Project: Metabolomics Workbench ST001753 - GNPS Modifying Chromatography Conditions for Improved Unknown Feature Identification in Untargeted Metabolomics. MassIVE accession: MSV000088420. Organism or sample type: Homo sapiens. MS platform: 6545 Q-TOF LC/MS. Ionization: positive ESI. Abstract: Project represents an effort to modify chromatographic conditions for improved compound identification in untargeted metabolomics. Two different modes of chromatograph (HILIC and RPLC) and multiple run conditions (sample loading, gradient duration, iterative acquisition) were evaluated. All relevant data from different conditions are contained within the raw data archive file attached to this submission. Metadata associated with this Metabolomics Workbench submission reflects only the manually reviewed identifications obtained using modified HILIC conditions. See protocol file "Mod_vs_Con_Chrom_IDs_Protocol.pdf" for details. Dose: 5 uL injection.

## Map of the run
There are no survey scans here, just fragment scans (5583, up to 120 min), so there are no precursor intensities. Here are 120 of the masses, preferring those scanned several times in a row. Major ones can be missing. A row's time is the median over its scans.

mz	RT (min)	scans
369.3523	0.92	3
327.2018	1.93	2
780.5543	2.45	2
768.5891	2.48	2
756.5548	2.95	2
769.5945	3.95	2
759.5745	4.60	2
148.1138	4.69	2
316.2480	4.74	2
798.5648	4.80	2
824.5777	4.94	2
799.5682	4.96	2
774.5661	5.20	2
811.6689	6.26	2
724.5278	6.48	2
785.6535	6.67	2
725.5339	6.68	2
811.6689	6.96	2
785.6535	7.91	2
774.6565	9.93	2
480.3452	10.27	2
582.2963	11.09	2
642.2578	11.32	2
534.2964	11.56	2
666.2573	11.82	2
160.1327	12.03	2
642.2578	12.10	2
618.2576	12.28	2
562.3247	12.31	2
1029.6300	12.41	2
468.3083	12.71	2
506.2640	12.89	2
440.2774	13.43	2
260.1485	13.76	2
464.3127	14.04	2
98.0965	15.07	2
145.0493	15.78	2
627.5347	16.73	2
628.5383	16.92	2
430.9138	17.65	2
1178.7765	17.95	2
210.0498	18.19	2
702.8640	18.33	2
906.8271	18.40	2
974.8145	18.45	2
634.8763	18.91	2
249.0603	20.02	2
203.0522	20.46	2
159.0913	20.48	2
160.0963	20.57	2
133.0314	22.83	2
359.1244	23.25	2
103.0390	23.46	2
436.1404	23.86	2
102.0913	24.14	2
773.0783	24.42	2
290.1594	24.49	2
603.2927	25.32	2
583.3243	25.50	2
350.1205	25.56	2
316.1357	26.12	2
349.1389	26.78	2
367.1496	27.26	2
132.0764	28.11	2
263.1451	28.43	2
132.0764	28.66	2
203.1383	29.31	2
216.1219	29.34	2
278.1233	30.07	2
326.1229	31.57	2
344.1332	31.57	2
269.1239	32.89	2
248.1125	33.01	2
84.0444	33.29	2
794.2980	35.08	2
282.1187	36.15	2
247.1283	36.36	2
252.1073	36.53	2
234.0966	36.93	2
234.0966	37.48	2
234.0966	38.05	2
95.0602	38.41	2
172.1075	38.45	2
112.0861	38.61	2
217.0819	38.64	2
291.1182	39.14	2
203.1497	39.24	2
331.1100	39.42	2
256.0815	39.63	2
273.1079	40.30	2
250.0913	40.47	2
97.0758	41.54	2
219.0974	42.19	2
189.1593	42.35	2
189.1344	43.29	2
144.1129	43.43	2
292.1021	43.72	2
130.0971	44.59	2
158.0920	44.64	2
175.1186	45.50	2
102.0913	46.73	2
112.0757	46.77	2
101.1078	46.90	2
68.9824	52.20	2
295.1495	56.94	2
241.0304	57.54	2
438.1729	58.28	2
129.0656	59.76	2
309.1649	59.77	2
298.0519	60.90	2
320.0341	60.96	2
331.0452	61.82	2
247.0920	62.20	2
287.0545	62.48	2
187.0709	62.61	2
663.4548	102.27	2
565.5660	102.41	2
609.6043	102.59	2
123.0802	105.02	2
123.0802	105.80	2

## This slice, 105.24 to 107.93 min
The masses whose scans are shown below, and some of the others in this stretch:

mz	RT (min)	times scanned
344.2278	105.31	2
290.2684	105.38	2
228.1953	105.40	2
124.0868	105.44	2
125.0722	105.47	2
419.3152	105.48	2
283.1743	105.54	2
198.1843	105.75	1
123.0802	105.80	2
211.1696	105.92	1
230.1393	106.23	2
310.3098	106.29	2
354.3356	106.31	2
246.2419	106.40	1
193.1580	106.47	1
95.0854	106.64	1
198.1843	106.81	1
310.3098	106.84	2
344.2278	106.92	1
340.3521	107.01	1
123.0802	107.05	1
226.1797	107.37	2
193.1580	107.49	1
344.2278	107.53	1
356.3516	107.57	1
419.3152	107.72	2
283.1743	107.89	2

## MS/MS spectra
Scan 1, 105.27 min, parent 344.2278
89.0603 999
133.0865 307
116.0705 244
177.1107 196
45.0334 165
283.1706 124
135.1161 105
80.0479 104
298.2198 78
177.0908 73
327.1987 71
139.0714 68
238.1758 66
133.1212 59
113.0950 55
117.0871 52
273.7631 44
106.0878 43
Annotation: Ion formula C14H34NO8+; adduct and structure open. Class: Organooxygen compounds.
Annotated peaks:
45.0334 C2H5O+
89.0603 C4H9O2+
113.0950 C7H13O+
133.0865 C6H13O3+
133.1212 C7H17O2+
135.1161 C10H15+
177.0908 C11H13O2+

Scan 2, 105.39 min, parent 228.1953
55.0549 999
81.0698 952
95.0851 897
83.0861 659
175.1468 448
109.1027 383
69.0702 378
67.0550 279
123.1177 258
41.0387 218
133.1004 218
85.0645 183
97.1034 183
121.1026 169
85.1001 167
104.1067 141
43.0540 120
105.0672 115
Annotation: Ion formula C13H26NO2+; adduct and structure open.
Annotated peaks:
41.0387 C3H5+
43.0540 C3H7+
55.0549 C4H7+
67.0550 C5H7+
69.0702 C5H9+
81.0698 C6H9+
83.0861 C6H11+
85.0645 C5H9O+
85.1001 C6H13+
95.0851 C7H11+
104.1067 C5H14NO+
133.1004 C10H13+

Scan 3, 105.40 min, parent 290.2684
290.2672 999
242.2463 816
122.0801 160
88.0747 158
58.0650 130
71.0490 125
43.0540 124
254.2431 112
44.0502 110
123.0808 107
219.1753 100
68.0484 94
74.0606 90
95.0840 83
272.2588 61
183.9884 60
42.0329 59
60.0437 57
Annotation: Ion formula C16H36NO3+; adduct and structure open.
Annotated peaks:
42.0329 C2H4N+
43.0540 C3H7+
44.0502 C2H6N+
58.0650 C3H8N+
60.0437 C2H6NO+
71.0490 C4H7O+
74.0606 C3H8NO+
88.0747 C4H10NO+
122.0801 C4H12NO3+
123.0808 C8H11O+
242.2463 C15H32NO+
272.2588 C16H34NO2+
290.2672 C16H36NO3+ (precursor)

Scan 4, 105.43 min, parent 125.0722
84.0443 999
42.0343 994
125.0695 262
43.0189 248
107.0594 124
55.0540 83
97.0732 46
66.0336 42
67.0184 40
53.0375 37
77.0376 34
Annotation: Ion formula C6H9N2O+; adduct and structure open.
Annotated peaks:
42.0343 C2H4N+
55.0540 C4H7+
66.0336 C4H4N+
67.0184 C4H3O+
84.0443 C4H6NO+
107.0594 C6H7N2+
125.0695 C6H9N2O+ (precursor)

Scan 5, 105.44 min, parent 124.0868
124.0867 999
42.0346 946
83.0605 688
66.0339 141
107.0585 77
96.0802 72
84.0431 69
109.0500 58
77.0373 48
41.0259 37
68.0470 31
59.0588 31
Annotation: Ion formula C6H10N3+; adduct and structure open.
Annotated peaks:
42.0346 C2H4N+
66.0339 C4H4N+
83.0605 C4H7N2+
124.0867 C6H10N3+ (precursor)

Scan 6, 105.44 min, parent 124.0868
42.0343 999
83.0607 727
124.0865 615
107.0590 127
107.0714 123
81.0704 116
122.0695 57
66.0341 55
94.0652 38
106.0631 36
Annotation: Ion formula C6H10N3+; adduct and structure open.
Annotated peaks:
42.0343 C2H4N+
66.0341 C4H4N+
83.0607 C4H7N2+
124.0865 C6H10N3+ (precursor)

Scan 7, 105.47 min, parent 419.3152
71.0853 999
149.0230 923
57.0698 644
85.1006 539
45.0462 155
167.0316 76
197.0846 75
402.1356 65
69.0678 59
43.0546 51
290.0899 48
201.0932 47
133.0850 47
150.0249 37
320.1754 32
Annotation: [M+H]+ of Bis(3,5,5-trimethylhexyl) phthalate (C26H42O4); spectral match. C(C(C)CCOC(=O)c1ccccc1C(=O)OCCC(C)CC(C)(C)C)C(C)(C)C Alternative with the same formula: Maxacalcitol (C=C1C(=CC=C2CCCC3(C)C2CCC3C(C)OCCC(C)(C)O)CC(O)CC1O).
Annotated peaks:
43.0546 C3H7+
57.0698 C4H9+
71.0853 C5H11+
85.1006 C6H13+
149.0230 C8H5O3+

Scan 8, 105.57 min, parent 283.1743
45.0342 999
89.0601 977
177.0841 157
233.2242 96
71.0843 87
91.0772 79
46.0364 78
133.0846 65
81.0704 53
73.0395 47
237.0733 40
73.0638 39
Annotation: [M+H]+ of C12H26O7; best candidate, uncertain: Hexaethylene glycol, OCCOCCOCCOCCOCCOCCO. This scan alone may not settle the call.
Annotated peaks:
45.0342 C2H5O+
81.0704 C6H9+
89.0601 C4H9O2+
Ranked candidates for C12H26O7 [M+H]+:
Hexaethylene glycol, OCCOCCOCCOCCOCCOCCO 69%
not listed 31%

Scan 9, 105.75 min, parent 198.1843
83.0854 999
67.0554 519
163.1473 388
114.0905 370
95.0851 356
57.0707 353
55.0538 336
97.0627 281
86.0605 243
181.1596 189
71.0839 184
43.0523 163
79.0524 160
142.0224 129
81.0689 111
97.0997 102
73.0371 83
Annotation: C12H24NO+; most likely C12H23NO as [M+H]+. No structure assigned.
Annotated peaks:
55.0538 C4H7+
57.0707 C4H9+
81.0689 C6H9+
83.0854 C6H11+
86.0605 C4H8NO+
95.0851 C7H11+
114.0905 C6H12NO+
163.1473 C12H19+
181.1596 C12H21O+
Ranked candidates for C12H23NO [M+H]+:
N-Octyl-2-pyrrolidone, CCCCCCCCN1CCCC1=O 25%
Azacyclotridecan-2-one, O=C1CCCCCCCCCCCN1 3%
not listed 72%

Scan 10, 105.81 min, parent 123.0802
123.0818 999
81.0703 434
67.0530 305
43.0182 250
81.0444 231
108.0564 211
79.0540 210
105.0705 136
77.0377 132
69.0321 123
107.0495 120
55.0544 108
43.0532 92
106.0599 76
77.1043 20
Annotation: Ion formula C8H11O+; adduct and structure open.
Annotated peaks:
43.0182 C2H3O+
43.0532 C3H7+
55.0544 C4H7+
77.0377 C6H5+
79.0540 C6H7+
81.0703 C6H9+
105.0705 C8H9+
107.0495 C7H7O+
108.0564 C7H8O+•
Ranked candidates for C8H10O [M+H]+:
1-methylbicyclo[3.2.0]hept-2-en-6-one, CC12C=CCC1C(=O)C2 5%
3-methylbicyclo[3.2.0]hept-2-en-6-one, CC1=CC2CC(=O)C2C1 4%
2-methylbicyclo[3.2.0]hept-3-en-6-one, CC1C=CC2C(=O)CC12 3%
bicyclo[4.2.0]oct-3-en-7-one, O=C1CC2CC=CCC12 3%
not listed 85%

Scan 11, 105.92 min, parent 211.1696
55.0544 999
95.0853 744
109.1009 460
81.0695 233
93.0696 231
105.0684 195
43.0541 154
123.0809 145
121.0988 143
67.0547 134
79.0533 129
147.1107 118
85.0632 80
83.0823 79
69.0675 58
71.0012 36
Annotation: Ion formula C13H23O2+; adduct and structure open.
Annotated peaks:
43.0541 C3H7+
55.0544 C4H7+
67.0547 C5H7+
79.0533 C6H7+
81.0695 C6H9+
93.0696 C7H9+
95.0853 C7H11+
109.1009 C8H13+
123.0809 C8H11O+

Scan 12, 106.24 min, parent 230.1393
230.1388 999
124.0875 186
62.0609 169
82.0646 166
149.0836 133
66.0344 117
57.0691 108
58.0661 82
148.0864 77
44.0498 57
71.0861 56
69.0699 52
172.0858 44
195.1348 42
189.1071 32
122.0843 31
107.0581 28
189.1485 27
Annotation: Tentative composition C12H16N5+.
Annotated peaks:
44.0498 C2H6N+
57.0691 C4H9+
66.0344 C4H4N+
69.0699 C5H9+
71.0861 C5H11+
82.0646 C5H8N+
122.0843 C7H10N2+•
124.0875 C6H10N3+
148.0864 C8H10N3+
172.0858 C10H10N3+
230.1388 C12H16N5+ (precursor)

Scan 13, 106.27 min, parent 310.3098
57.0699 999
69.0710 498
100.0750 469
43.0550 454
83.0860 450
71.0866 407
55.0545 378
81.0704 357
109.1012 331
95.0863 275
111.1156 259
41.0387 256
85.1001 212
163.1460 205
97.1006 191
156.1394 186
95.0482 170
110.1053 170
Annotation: Likely the lipid FA 20:1 amide (C20H39NO, [M+H]+).
Annotated peaks:
41.0387 C3H5+
43.0550 C3H7+
55.0545 C4H7+
57.0699 C4H9+
81.0704 C6H9+
83.0860 C6H11+
95.0482 C6H7O+
95.0863 C7H11+
97.1006 C7H13+
100.0750 C5H10NO+
109.1012 C8H13+

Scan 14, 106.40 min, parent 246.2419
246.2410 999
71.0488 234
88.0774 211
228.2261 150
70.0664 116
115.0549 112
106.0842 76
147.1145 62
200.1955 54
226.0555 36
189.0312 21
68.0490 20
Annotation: [M+NH4]+ of C14H28O2; a weak lead is Myristic acid, CCCCCCCCCCCCCC(=O)O or something close to it.

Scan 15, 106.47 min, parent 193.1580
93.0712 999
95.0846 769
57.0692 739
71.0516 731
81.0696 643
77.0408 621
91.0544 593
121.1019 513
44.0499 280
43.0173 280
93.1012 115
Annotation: C13H21O+; most likely C13H20O as [M+H]+. No structure assigned.
Annotated peaks:
43.0173 C2H3O+
57.0692 C4H9+
81.0696 C6H9+
91.0544 C7H7+
95.0846 C7H11+
121.1019 C9H13+

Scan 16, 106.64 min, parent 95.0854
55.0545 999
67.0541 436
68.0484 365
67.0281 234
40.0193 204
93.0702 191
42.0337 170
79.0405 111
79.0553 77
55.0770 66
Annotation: Ion formula C7H11+; adduct and structure open. This scan alone may not settle the call.
Annotated peaks:
55.0545 C4H7+
67.0541 C5H7+

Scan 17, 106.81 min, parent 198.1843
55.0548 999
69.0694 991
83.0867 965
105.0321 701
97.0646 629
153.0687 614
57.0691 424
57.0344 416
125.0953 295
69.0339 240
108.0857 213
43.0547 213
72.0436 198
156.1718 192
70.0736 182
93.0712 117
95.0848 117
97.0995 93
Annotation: C12H24NO+; most likely C12H23NO as [M+H]+. No structure assigned.
Annotated peaks:
43.0547 C3H7+
55.0548 C4H7+
57.0344 C3H5O+
57.0691 C4H9+
69.0339 C4H5O+
69.0694 C5H9+
72.0436 C3H6NO+
95.0848 C7H11+
97.0646 C6H9O+
125.0953 C8H13O+
Ranked candidates for C12H23NO [M+H]+:
Azacyclotridecan-2-one, O=C1CCCCCCCCCCCN1 29%
not listed 71%

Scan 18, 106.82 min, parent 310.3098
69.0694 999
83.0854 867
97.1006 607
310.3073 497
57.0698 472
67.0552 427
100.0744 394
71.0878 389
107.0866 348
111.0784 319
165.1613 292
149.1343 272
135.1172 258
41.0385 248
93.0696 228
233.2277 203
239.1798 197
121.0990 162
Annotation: Ion formula C20H40NO+; adduct and structure open.

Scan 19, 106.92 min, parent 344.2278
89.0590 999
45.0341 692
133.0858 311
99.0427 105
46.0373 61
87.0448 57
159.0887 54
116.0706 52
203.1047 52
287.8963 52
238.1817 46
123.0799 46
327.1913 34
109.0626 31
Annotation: [M+NH4]+ of C14H30O8; best candidate, uncertain: heptaethylene glycol, OCCOCCOCCOCCOCCOCCOCCO.
Annotated peaks:
45.0341 C2H5O+
87.0448 C4H7O2+
89.0590 C4H9O2+
123.0799 C8H11O+
133.0858 C6H13O3+
Ranked candidates for C14H30O8 [M+NH4]+:
heptaethylene glycol, OCCOCCOCCOCCOCCOCCOCCO 51%
not listed 49%

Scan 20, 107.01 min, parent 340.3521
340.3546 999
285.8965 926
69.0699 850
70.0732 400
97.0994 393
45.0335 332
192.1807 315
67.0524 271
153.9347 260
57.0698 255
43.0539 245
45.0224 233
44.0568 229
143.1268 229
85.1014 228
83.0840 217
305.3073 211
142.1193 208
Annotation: Small ions: 85.1014 C6H13+, 69.0699 C5H9+, 57.0698 C4H9+, 45.0335 C2H5O+, 43.0539 C3H7+. No formula scored well. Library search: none.

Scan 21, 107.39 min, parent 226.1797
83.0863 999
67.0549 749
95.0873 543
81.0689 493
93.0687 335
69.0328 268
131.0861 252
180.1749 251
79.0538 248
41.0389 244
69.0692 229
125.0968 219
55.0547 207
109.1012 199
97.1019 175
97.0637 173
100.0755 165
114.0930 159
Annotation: Ion formula C13H24NO2+; adduct and structure open. This scan alone may not settle the call.
Annotated peaks:
41.0389 C3H5+
55.0547 C4H7+
67.0549 C5H7+
69.0328 C4H5O+
69.0692 C5H9+
79.0538 C6H7+
81.0689 C6H9+
83.0863 C6H11+
97.1019 C7H13+
100.0755 C5H10NO+
109.1012 C8H13+
125.0968 C8H13O+
131.0861 C10H11+
180.1749 C12H22N+

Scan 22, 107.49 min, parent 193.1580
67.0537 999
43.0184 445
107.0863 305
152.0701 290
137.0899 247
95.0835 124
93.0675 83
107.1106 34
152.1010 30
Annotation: Tentative composition C13H21O+.
Annotated peaks:
43.0184 C2H3O+
67.0537 C5H7+
107.0863 C8H11+
Ranked candidates for C13H20O [M+H]+:
2-ethyl-3-propylbicyclo[2.2.1]hept-5-ene-2-carbaldehyde, CCCC1C2C=CC(C2)C1(C=O)CC 9%
4-tetracyclo[6.2.1.13,6.02,7]dodecanylmethanol, OCC1CC2CC1C1C3CCC(C3)C21 4%
C=CC1CCC2CC(C=O)CCC2C1 4%
not listed 83%

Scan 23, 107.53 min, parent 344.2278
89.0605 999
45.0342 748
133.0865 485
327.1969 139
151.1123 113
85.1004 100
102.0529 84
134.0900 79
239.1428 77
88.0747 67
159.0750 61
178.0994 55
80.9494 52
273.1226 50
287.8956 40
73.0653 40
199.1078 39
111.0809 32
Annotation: [M+NH4]+ of C14H30O8; probably heptaethylene glycol, OCCOCCOCCOCCOCCOCCOCCO or a near isomer.
Annotated peaks:
45.0342 C2H5O+
85.1004 C6H13+
89.0605 C4H9O2+
133.0865 C6H13O3+
151.1123 C10H15O+
Ranked candidates for C14H30O8 [M+NH4]+:
heptaethylene glycol, OCCOCCOCCOCCOCCOCCOCCO 50%
not listed 50%

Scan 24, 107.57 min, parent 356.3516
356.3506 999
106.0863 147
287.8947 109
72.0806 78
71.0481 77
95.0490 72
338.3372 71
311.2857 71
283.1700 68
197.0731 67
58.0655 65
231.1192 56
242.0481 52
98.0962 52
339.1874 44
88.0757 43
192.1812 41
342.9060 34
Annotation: C22H46NO2+; most likely C22H45NO2 as [M+H]+. No structure assigned.

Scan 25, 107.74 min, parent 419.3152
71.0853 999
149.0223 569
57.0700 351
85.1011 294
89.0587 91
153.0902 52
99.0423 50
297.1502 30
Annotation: Tentative formulas, best first: C26H43O4+ 0.85. Top candidate: [M+H]+ of C26H42O4. Under C26H43O4+: assigned product ions: 153.0902 C9H13O2+, 149.0223 C8H5O3+, 85.1011 C6H13+, 71.0853 C5H11+, 57.0700 C4H9+. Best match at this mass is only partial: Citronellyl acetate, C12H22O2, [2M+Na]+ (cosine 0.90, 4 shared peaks).

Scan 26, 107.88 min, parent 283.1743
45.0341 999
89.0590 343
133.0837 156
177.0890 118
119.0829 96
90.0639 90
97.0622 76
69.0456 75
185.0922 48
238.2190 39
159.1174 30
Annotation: Tentative composition C12H27O7+. This ion alone may not settle the call.
Annotated peaks:
45.0341 C2H5O+
89.0590 C4H9O2+

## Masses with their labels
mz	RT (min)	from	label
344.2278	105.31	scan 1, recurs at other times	C14H34NO8+ (perhaps background, or a peak's tail)
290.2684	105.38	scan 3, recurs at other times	C16H36NO3+ (perhaps background, or a peak's tail)
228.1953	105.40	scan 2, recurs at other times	C13H26NO2+ (perhaps background, or a peak's tail)
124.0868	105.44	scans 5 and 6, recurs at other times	C6H10N3+ (perhaps background, or a peak's tail)
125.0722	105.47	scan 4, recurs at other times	C6H9N2O+ (perhaps background, or a peak's tail)
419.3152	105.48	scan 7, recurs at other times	putatively Bis(3,5,5-trimethylhexyl) phthalate or an isomer, C26H42O4 [M+H]+, usually a lab contaminant (perhaps background, or a peak's tail)
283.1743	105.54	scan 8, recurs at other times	tentatively Hexaethylene glycol, C12H26O7 [M+H]+, usually a lab contaminant (perhaps background, or a peak's tail)
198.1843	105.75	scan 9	probably C12H23NO [M+H]+
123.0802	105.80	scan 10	C8H11O+
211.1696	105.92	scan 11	C13H23O2+
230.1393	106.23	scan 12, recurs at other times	tentatively C12H16N5+ (perhaps background, or a peak's tail)
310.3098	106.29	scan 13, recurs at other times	likely FA 20:1 amide, C20H39NO [M+H]+ (perhaps background, or a peak's tail)
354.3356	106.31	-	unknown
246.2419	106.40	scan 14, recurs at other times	tentatively Myristic acid or an isomer, C14H28O2 [M+NH4]+ (perhaps background, or a peak's tail)
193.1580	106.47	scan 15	probably C13H20O [M+H]+
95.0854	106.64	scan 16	probably C7H11+
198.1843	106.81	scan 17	probably C12H23NO [M+H]+
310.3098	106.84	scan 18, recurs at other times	probably C20H40NO+ (perhaps background, or a peak's tail)
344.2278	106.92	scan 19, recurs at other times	tentatively heptaethylene glycol, C14H30O8 [M+NH4]+, usually a lab contaminant (perhaps background, or a peak's tail)
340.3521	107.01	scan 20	unknown
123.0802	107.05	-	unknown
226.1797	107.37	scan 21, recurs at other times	probably C13H24NO2+ (perhaps background, or a peak's tail)
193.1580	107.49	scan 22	tentatively C13H21O+
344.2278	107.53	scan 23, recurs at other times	likely heptaethylene glycol or an isomer, C14H30O8 [M+NH4]+, usually a lab contaminant (perhaps background, or a peak's tail)
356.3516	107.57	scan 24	probably C22H45NO2 [M+H]+
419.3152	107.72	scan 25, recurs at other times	unknown (perhaps background, or a peak's tail)
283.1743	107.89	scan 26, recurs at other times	tentatively C12H27O7+ (perhaps background, or a peak's tail)